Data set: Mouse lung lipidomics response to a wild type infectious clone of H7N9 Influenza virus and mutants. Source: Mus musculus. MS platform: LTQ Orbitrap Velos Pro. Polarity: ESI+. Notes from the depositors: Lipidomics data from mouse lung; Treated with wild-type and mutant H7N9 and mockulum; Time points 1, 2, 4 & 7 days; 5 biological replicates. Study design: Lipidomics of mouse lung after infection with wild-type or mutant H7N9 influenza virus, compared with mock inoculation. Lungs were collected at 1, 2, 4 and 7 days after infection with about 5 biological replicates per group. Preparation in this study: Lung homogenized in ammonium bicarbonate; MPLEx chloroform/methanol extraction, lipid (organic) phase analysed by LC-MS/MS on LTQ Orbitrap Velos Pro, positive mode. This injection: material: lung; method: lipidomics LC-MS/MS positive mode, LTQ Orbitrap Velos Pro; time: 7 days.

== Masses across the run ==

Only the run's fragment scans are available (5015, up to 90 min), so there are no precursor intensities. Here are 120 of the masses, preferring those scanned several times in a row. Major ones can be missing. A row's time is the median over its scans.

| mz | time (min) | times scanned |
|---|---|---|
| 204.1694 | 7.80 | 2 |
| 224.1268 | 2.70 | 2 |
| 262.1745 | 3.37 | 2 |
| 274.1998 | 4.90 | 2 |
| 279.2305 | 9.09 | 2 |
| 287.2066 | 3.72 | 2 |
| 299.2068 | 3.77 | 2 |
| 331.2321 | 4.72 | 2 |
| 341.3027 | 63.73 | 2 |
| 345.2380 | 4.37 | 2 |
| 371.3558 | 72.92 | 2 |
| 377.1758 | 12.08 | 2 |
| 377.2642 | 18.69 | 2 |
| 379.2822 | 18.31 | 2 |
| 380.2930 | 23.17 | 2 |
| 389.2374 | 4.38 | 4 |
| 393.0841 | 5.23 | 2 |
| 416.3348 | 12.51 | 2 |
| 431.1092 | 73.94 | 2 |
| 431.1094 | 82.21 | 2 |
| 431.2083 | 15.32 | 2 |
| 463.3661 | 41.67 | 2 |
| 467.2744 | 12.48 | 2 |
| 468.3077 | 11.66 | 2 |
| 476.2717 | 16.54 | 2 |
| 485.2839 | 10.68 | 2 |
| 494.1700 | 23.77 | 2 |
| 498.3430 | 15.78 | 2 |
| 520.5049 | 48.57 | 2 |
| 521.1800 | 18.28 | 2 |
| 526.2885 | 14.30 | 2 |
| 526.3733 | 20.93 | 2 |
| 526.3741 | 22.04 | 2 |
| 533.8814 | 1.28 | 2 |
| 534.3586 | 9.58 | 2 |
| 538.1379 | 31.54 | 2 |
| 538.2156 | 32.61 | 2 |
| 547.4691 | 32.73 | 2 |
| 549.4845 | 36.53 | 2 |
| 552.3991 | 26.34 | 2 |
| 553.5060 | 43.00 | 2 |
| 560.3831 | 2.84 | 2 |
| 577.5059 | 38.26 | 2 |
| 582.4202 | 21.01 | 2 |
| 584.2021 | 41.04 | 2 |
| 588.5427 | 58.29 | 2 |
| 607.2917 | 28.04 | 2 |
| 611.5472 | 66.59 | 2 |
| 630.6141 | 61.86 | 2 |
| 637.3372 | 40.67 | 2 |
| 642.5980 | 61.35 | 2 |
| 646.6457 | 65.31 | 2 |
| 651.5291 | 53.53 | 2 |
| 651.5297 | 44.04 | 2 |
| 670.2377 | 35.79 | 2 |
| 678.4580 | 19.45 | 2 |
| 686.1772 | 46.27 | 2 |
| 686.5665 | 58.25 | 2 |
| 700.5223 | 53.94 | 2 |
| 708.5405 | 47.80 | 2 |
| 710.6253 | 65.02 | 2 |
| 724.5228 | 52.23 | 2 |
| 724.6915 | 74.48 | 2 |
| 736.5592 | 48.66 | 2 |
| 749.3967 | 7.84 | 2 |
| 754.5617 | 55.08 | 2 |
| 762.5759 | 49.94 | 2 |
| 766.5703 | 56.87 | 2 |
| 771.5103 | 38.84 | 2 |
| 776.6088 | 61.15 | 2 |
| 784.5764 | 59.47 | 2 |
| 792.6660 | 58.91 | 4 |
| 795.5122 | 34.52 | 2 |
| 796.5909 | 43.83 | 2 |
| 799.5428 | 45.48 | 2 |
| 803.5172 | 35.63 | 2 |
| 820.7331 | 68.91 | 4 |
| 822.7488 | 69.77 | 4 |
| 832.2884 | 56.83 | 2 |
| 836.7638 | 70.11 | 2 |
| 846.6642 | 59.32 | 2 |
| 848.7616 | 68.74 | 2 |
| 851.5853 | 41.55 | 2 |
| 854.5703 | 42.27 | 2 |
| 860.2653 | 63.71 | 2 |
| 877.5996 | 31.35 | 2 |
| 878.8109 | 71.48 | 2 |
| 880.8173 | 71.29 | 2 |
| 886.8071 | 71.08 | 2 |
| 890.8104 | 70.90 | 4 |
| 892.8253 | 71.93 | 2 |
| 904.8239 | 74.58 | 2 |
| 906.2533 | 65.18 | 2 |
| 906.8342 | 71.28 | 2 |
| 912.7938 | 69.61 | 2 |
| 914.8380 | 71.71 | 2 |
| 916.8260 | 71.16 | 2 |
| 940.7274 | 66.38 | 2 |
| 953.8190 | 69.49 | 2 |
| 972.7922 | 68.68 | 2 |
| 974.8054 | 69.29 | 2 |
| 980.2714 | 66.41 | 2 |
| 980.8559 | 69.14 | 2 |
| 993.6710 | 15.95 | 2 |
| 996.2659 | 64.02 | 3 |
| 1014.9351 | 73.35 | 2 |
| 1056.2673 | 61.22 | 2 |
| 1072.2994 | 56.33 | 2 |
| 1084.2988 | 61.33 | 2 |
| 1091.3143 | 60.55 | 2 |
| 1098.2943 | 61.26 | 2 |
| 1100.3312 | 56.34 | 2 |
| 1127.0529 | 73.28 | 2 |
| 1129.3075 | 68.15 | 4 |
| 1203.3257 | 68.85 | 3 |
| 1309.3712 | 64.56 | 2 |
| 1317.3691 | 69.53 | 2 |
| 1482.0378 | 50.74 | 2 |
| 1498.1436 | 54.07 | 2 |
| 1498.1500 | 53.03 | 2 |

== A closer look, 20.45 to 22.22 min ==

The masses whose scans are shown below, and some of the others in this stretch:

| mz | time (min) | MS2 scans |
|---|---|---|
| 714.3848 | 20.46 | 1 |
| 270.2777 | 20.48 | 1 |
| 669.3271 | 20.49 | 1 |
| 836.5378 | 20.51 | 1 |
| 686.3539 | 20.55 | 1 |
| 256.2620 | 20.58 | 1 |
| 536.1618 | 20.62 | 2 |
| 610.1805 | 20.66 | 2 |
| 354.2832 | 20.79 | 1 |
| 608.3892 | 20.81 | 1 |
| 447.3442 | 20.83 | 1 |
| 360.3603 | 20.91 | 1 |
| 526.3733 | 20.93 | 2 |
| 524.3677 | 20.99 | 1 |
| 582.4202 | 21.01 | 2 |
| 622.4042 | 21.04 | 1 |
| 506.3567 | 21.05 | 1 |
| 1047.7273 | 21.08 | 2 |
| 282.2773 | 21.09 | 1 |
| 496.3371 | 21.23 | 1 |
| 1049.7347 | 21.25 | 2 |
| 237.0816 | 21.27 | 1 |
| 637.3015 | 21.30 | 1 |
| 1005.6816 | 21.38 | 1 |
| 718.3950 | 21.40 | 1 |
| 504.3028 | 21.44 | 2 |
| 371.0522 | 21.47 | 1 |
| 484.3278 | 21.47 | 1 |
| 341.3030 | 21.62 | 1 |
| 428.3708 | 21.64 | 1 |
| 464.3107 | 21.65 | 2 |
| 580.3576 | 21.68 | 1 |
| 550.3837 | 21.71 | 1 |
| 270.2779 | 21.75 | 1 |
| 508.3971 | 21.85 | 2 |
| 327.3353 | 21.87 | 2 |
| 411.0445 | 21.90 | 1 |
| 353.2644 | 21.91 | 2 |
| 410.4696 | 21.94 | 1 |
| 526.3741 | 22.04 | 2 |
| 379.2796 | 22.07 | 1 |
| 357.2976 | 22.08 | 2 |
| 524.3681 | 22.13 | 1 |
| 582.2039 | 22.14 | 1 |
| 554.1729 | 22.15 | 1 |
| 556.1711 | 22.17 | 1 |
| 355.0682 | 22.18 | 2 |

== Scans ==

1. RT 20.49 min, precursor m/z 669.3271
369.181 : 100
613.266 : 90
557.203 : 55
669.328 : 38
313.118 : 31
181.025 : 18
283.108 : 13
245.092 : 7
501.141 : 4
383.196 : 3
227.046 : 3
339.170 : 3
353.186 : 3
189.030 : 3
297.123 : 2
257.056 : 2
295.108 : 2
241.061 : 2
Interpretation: Neutral losses: C4H8 to 613.266. Candidate ion formulas, none certain: C41H46N2NaO5+, score 0.12. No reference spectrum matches.

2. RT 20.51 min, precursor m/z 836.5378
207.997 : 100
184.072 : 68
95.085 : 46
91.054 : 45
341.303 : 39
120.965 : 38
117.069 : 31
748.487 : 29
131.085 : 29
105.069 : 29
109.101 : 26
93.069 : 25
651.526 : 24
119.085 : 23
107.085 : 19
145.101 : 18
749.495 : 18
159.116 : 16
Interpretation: Lipid PS 40:6 (C46H78NO10P, [M+H]+); chains and positions are not fixed. Estimated probability 0.96.
Assigned peaks:
- 748.487 C42H71NO8P+ loss of C4H8O2
- 341.303 C21H41O3+
- 184.072 C5H15NO4P+
- 159.116 C12H15+
- 145.101 C11H13+
- 131.085 C10H11+
- 119.085 C9H11+
- 117.069 C9H9+
- 109.101 C8H13+
- 107.085 C8H11+
- 105.069 C8H9+
- 95.085 C7H11+
- 93.069 C7H9+
- 91.054 C7H7+

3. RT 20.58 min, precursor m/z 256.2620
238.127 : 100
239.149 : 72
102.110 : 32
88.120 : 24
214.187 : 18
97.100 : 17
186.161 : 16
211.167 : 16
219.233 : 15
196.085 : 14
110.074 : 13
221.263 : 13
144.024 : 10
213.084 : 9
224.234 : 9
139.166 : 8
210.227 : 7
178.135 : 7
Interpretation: Tentative composition C16H34NO+. Much of the strong signal is not assigned to this ion.

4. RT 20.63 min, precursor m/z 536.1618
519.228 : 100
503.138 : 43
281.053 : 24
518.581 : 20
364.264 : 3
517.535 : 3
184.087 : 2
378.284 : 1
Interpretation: Likely siloxane background ion. This scan alone may not settle the call. Estimated probability 0.93.

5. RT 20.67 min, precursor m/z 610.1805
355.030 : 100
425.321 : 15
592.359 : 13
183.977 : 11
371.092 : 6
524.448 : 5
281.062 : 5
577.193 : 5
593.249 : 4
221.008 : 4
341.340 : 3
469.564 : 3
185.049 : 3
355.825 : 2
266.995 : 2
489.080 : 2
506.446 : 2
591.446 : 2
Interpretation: Likely siloxane background ion. This scan alone may not settle the call. Estimated probability 0.93.

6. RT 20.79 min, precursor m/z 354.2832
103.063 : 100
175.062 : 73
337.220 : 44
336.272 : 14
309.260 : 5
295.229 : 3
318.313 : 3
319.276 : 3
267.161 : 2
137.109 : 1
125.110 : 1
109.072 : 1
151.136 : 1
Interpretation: Likely siloxane background ion. This scan alone may not settle the call. Estimated probability 0.93.

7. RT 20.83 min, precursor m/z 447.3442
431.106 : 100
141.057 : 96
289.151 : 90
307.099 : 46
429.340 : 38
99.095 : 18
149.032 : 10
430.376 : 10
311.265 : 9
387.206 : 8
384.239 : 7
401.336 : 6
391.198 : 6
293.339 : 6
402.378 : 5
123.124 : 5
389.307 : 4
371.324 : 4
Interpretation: Tentative composition C28H47O4+. Much of the strong signal is not assigned to this ion.

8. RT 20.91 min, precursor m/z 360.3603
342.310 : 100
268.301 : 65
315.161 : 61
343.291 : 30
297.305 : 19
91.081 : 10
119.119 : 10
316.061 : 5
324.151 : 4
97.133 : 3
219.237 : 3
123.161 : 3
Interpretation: Tentative composition C25H46N+.

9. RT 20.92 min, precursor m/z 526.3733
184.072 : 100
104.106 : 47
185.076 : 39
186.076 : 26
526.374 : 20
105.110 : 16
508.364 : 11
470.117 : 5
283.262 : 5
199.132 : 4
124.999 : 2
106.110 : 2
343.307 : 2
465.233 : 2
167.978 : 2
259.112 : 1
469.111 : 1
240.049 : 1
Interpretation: Tentative composition C26H55NO7P+. The selected precursor is its M+2 isotope peak. Estimated probability 0.85.

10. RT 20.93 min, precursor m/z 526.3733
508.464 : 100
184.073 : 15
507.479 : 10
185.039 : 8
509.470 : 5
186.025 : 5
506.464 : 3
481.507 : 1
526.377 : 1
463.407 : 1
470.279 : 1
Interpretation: Tentative composition C26H55NO7P+. The selected precursor is its M+2 isotope peak.

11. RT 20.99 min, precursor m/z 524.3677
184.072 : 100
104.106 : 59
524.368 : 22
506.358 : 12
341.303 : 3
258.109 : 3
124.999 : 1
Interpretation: Level 3: LPC 18:0 | C26H54NO7P | [M+H]+.
Assigned peaks:
- 524.368 C26H55NO7P+ precursor
- 506.358 C26H53NO6P+ loss of H2O
- 184.072 C5H15NO4P+
- 104.106 C5H14NO+

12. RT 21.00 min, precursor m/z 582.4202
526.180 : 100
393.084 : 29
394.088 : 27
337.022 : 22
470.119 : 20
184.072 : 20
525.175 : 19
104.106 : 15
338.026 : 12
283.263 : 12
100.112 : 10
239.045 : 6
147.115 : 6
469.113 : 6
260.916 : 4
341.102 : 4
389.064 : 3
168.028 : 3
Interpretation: Small ions: 104.106 C5H14NO+, 100.112 C6H14N+. No confident formula. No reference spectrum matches.

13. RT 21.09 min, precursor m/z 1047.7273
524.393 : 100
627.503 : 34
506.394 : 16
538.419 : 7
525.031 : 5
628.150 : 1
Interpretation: Composition C52H109N2O14P2+; not identified further. This scan alone may not settle the call. Much of the strong signal is not assigned to this ion.

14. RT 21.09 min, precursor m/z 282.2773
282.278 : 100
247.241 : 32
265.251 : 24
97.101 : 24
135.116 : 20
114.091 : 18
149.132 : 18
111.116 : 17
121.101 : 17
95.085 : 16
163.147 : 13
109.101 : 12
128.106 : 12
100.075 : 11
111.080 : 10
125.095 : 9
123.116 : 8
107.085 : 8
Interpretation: C18H35NO, seen as [M+H]+: FA 18:1 amide. Double-bond position and branching are not determined. (fatty acid amide).
Assigned peaks:
- 282.278 C18H36NO+ precursor
- 265.251 C18H33O+ loss of NH3
- 247.241 C18H31+ loss of H2O + NH3
- 149.132 C11H17+
- 135.116 C10H15+
- 128.106 C7H14NO+
- 125.095 C8H13O+
- 123.116 C9H15+
- 121.101 C9H13+
- 114.091 C6H12NO+
- 111.116 C8H15+
- 111.080 C7H11O+
- 109.101 C8H13+
- 107.085 C8H11+
- 100.075 C5H10NO+
- 97.101 C7H13+
- 95.085 C7H11+

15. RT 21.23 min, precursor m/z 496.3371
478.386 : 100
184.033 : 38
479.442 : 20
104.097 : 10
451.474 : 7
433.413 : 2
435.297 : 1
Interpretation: Tentative composition C24H51NO7P+. This scan alone may not settle the call. Much of the strong signal is not assigned to this ion.

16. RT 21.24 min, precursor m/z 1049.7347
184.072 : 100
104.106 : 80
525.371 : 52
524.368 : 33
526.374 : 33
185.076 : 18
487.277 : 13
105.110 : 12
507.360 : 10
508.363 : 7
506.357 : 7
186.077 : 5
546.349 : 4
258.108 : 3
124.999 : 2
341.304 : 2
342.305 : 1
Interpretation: Tentative composition C52H109N2O14P2+. The selected precursor is its M+2 isotope peak. Estimated probability 0.89.

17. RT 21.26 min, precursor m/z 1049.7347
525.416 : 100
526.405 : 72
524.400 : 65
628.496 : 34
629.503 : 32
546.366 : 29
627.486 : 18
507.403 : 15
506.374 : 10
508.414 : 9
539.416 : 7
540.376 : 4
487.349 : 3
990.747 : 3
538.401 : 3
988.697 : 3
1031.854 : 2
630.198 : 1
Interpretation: Composition C52H109N2O14P2+; not identified further. The selected precursor is its M+2 isotope peak.

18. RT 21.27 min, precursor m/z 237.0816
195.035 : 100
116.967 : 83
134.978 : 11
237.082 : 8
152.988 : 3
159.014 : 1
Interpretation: Likely inorganic or metal-containing ion. Estimated probability 0.93.

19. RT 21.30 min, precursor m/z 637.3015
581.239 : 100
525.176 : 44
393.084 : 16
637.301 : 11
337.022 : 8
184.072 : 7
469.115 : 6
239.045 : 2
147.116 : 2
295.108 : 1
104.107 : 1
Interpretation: Tentatively CC(C)(C)c1ccc(OP2(=O)OCC3(CO2)COP(=O)(Oc2ccc(C(C)(C)C)cc2C(C)(C)C)OC3)c(C(C)(C)C)c1 (C33H50O8P2, [M+H]+). This scan alone may not settle the call. Estimated probability 0.60.
Assigned peaks:
- 637.301 C33H51O8P2+ precursor
- 581.239 C29H43O8P2+ loss of C4H8
- 525.176 C25H35O8P2+
- 469.115 C21H27O8P2+
- 393.084 C15H23O8P2+
- 337.022 C11H15O8P2+
Candidates for C33H50O8P2 [M+H]+, with the chance of each:
- 60% CC(C)(C)c1ccc(OP2(=O)OCC3(CO2)COP(=O)(Oc2ccc(C(C)(C)C)cc2C(C)(C)C)OC3)c(C(C)(C)C)c1
- 40% none of these

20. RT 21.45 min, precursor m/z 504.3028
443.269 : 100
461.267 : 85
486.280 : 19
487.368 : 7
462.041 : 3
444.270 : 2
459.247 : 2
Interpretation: Composition C23H48NNaO7P+; not identified further. This scan alone may not settle the call. Much of the strong signal is not assigned to this ion.

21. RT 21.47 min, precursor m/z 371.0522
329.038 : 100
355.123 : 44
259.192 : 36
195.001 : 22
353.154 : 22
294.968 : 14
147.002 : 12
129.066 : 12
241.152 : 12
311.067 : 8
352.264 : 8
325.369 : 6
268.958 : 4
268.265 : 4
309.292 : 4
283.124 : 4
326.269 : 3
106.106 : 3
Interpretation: Likely metal adduct ion. This scan alone may not settle the call. Estimated probability 0.76.

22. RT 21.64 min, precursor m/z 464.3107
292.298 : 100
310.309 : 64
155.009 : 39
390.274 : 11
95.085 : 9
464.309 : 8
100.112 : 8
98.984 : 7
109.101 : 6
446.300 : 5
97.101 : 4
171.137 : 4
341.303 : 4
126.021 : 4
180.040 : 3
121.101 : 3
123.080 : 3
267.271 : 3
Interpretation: Likely the lipid LPE O-18:2 (C23H46NO6P, [M+H]+). Estimated probability 0.90.
Assigned peaks:
- 464.309 C23H47NO6P+ precursor
- 446.300 C23H45NO5P+ loss of H2O
- 390.274 C20H41NO4P+ loss of C3H6O2
- 341.303 C21H41O3+
- 310.309 C20H40NO+
- 292.298 C20H38N+
- 171.137 C10H19O2+
- 155.009 C3H8O5P+
- 109.101 C8H13+
- 100.112 C6H14N+
- 98.984 H4O4P+
- 97.101 C7H13+
- 95.085 C7H11+

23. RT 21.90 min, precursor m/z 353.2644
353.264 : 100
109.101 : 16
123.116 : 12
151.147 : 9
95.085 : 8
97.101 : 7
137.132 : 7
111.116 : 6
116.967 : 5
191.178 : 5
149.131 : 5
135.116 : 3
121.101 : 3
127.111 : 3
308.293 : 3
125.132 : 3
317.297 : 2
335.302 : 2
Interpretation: Small ions: 151.147 C11H19+, 149.131 C11H17+, 137.132 C10H17+, 135.116 C10H15+, 125.132 C9H17+, 123.116 C9H15+, 121.101 C9H13+, 111.116 C8H15+, 109.101 C8H13+, 97.101 C7H13+, 95.085 C7H11+. No confident formula. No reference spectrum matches.

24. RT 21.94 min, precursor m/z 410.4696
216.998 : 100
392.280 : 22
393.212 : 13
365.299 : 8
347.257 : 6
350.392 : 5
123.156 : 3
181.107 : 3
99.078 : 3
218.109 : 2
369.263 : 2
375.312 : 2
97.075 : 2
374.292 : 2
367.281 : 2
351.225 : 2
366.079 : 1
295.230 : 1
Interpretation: Tentative composition C28H60N+.

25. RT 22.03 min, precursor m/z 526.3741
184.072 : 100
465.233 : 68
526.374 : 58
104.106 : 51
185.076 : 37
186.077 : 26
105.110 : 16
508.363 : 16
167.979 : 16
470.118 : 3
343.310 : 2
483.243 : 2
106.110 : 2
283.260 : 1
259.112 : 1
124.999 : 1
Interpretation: Composition C26H55NO7P+; not identified further. The selected precursor is its M+2 isotope peak.

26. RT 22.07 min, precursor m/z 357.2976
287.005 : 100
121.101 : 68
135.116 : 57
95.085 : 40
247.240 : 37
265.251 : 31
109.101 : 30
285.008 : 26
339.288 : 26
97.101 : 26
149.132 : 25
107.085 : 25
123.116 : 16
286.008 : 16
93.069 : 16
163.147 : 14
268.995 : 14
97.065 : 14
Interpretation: Composition C21H41O4+; not identified further. Estimated probability 0.99. Likely class: Glycerolipids.
Assigned peaks:
- 339.288 C21H39O3+ loss of H2O
- 265.251 C18H33O+ loss of C3H8O3
- 247.240 C18H31+
- 163.147 C12H19+
- 149.132 C11H17+
- 135.116 C10H15+
- 123.116 C9H15+
- 121.101 C9H13+
- 109.101 C8H13+
- 107.085 C8H11+
- 97.101 C7H13+
- 97.065 C6H9O+
- 95.085 C7H11+
- 93.069 C7H9+

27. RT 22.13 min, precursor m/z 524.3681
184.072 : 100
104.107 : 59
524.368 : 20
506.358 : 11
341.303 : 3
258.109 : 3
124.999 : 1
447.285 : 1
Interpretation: Level 3: LPC 18:0 | C26H54NO7P | [M+H]+.
Assigned peaks:
- 524.368 C26H55NO7P+ precursor
- 506.358 C26H53NO6P+ loss of H2O
- 184.072 C5H15NO4P+
- 104.107 C5H14NO+

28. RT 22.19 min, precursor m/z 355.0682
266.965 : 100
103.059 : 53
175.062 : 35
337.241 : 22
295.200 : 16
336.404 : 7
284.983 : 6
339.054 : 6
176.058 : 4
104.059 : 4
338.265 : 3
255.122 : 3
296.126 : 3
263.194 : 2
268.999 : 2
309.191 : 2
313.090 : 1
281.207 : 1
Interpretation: Likely siloxane background ion. This scan alone may not settle the call. Estimated probability 0.93.

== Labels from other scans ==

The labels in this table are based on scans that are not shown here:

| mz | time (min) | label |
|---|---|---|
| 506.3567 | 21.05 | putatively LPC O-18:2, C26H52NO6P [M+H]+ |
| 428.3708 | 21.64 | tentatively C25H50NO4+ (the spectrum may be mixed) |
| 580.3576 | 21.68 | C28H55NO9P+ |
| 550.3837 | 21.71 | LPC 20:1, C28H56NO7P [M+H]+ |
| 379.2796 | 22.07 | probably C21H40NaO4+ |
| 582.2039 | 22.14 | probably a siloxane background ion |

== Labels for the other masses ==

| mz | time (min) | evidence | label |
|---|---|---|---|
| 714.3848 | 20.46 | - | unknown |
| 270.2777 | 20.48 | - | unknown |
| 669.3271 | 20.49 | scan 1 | unknown |
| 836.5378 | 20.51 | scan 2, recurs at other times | PS 40:6, C46H78NO10P [M+H]+ (perhaps background, or a peak's tail) |
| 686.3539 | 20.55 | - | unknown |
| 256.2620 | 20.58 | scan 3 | tentatively C16H34NO+ (the spectrum may be mixed) |
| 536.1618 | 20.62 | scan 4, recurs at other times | probably a siloxane background ion (perhaps background, or a peak's tail) |
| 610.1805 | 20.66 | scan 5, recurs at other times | probably a siloxane background ion (perhaps background, or a peak's tail) |
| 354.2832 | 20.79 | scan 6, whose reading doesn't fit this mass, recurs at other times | unknown (perhaps background, or a peak's tail) |
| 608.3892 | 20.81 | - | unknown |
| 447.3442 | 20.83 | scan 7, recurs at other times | tentatively C28H47O4+ (the spectrum may be mixed) (perhaps background, or a peak's tail) |
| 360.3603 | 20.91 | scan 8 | tentatively C25H46N+ |
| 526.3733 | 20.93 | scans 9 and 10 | perhaps an isotope peak of C26H55NO7P+ |
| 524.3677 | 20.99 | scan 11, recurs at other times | LPC 18:0, C26H54NO7P [M+H]+ (perhaps background, or a peak's tail) |
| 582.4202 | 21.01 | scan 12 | unknown |
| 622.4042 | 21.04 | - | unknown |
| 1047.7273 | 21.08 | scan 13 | probably C52H109N2O14P2+ (the spectrum may be mixed) |
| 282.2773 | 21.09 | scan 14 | putatively FA 18:1 amide, C18H35NO [M+H]+, usually a lab contaminant |
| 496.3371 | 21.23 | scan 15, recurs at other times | tentatively C24H51NO7P+ (the spectrum may be mixed) (perhaps background, or a peak's tail) |
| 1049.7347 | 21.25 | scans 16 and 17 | perhaps an isotope peak of C52H109N2O14P2+ |
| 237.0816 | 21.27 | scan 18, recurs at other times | probably an inorganic or metal-containing ion (perhaps background, or a peak's tail) |
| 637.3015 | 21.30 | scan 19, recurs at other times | tentatively CC(C)(C)c1ccc(OP2(=O)OCC3(CO2)COP(=O)(Oc2ccc(C(C)(C)C)cc2C(C)(C)C)OC3)c(C(C)(C)C)c1, C33H50O8P2 [M+H]+, usually a lab contaminant (perhaps background, or a peak's tail) |
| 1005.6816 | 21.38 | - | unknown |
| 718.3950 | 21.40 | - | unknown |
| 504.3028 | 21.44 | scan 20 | probably C23H48NNaO7P+ (the spectrum may be mixed) |
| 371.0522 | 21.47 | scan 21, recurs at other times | probably a metal adduct ion (perhaps background, or a peak's tail) |
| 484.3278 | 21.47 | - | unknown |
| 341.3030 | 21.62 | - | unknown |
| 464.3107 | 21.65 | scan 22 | likely LPE O-18:2, C23H46NO6P [M+H]+ |
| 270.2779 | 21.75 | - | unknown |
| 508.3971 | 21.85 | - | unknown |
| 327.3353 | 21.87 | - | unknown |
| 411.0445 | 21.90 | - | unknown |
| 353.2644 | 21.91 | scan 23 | unknown |
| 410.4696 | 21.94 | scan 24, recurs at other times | tentatively C28H60N+ (perhaps background, or a peak's tail) |
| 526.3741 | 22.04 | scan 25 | perhaps an isotope peak of C26H55NO7P+ |
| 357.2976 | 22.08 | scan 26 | C21H41O4+ |
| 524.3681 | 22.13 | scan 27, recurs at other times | LPC 18:0, C26H54NO7P [M+H]+ (perhaps background, or a peak's tail) |
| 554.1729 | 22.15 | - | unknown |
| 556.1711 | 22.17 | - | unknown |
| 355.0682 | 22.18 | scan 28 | probably a siloxane background ion |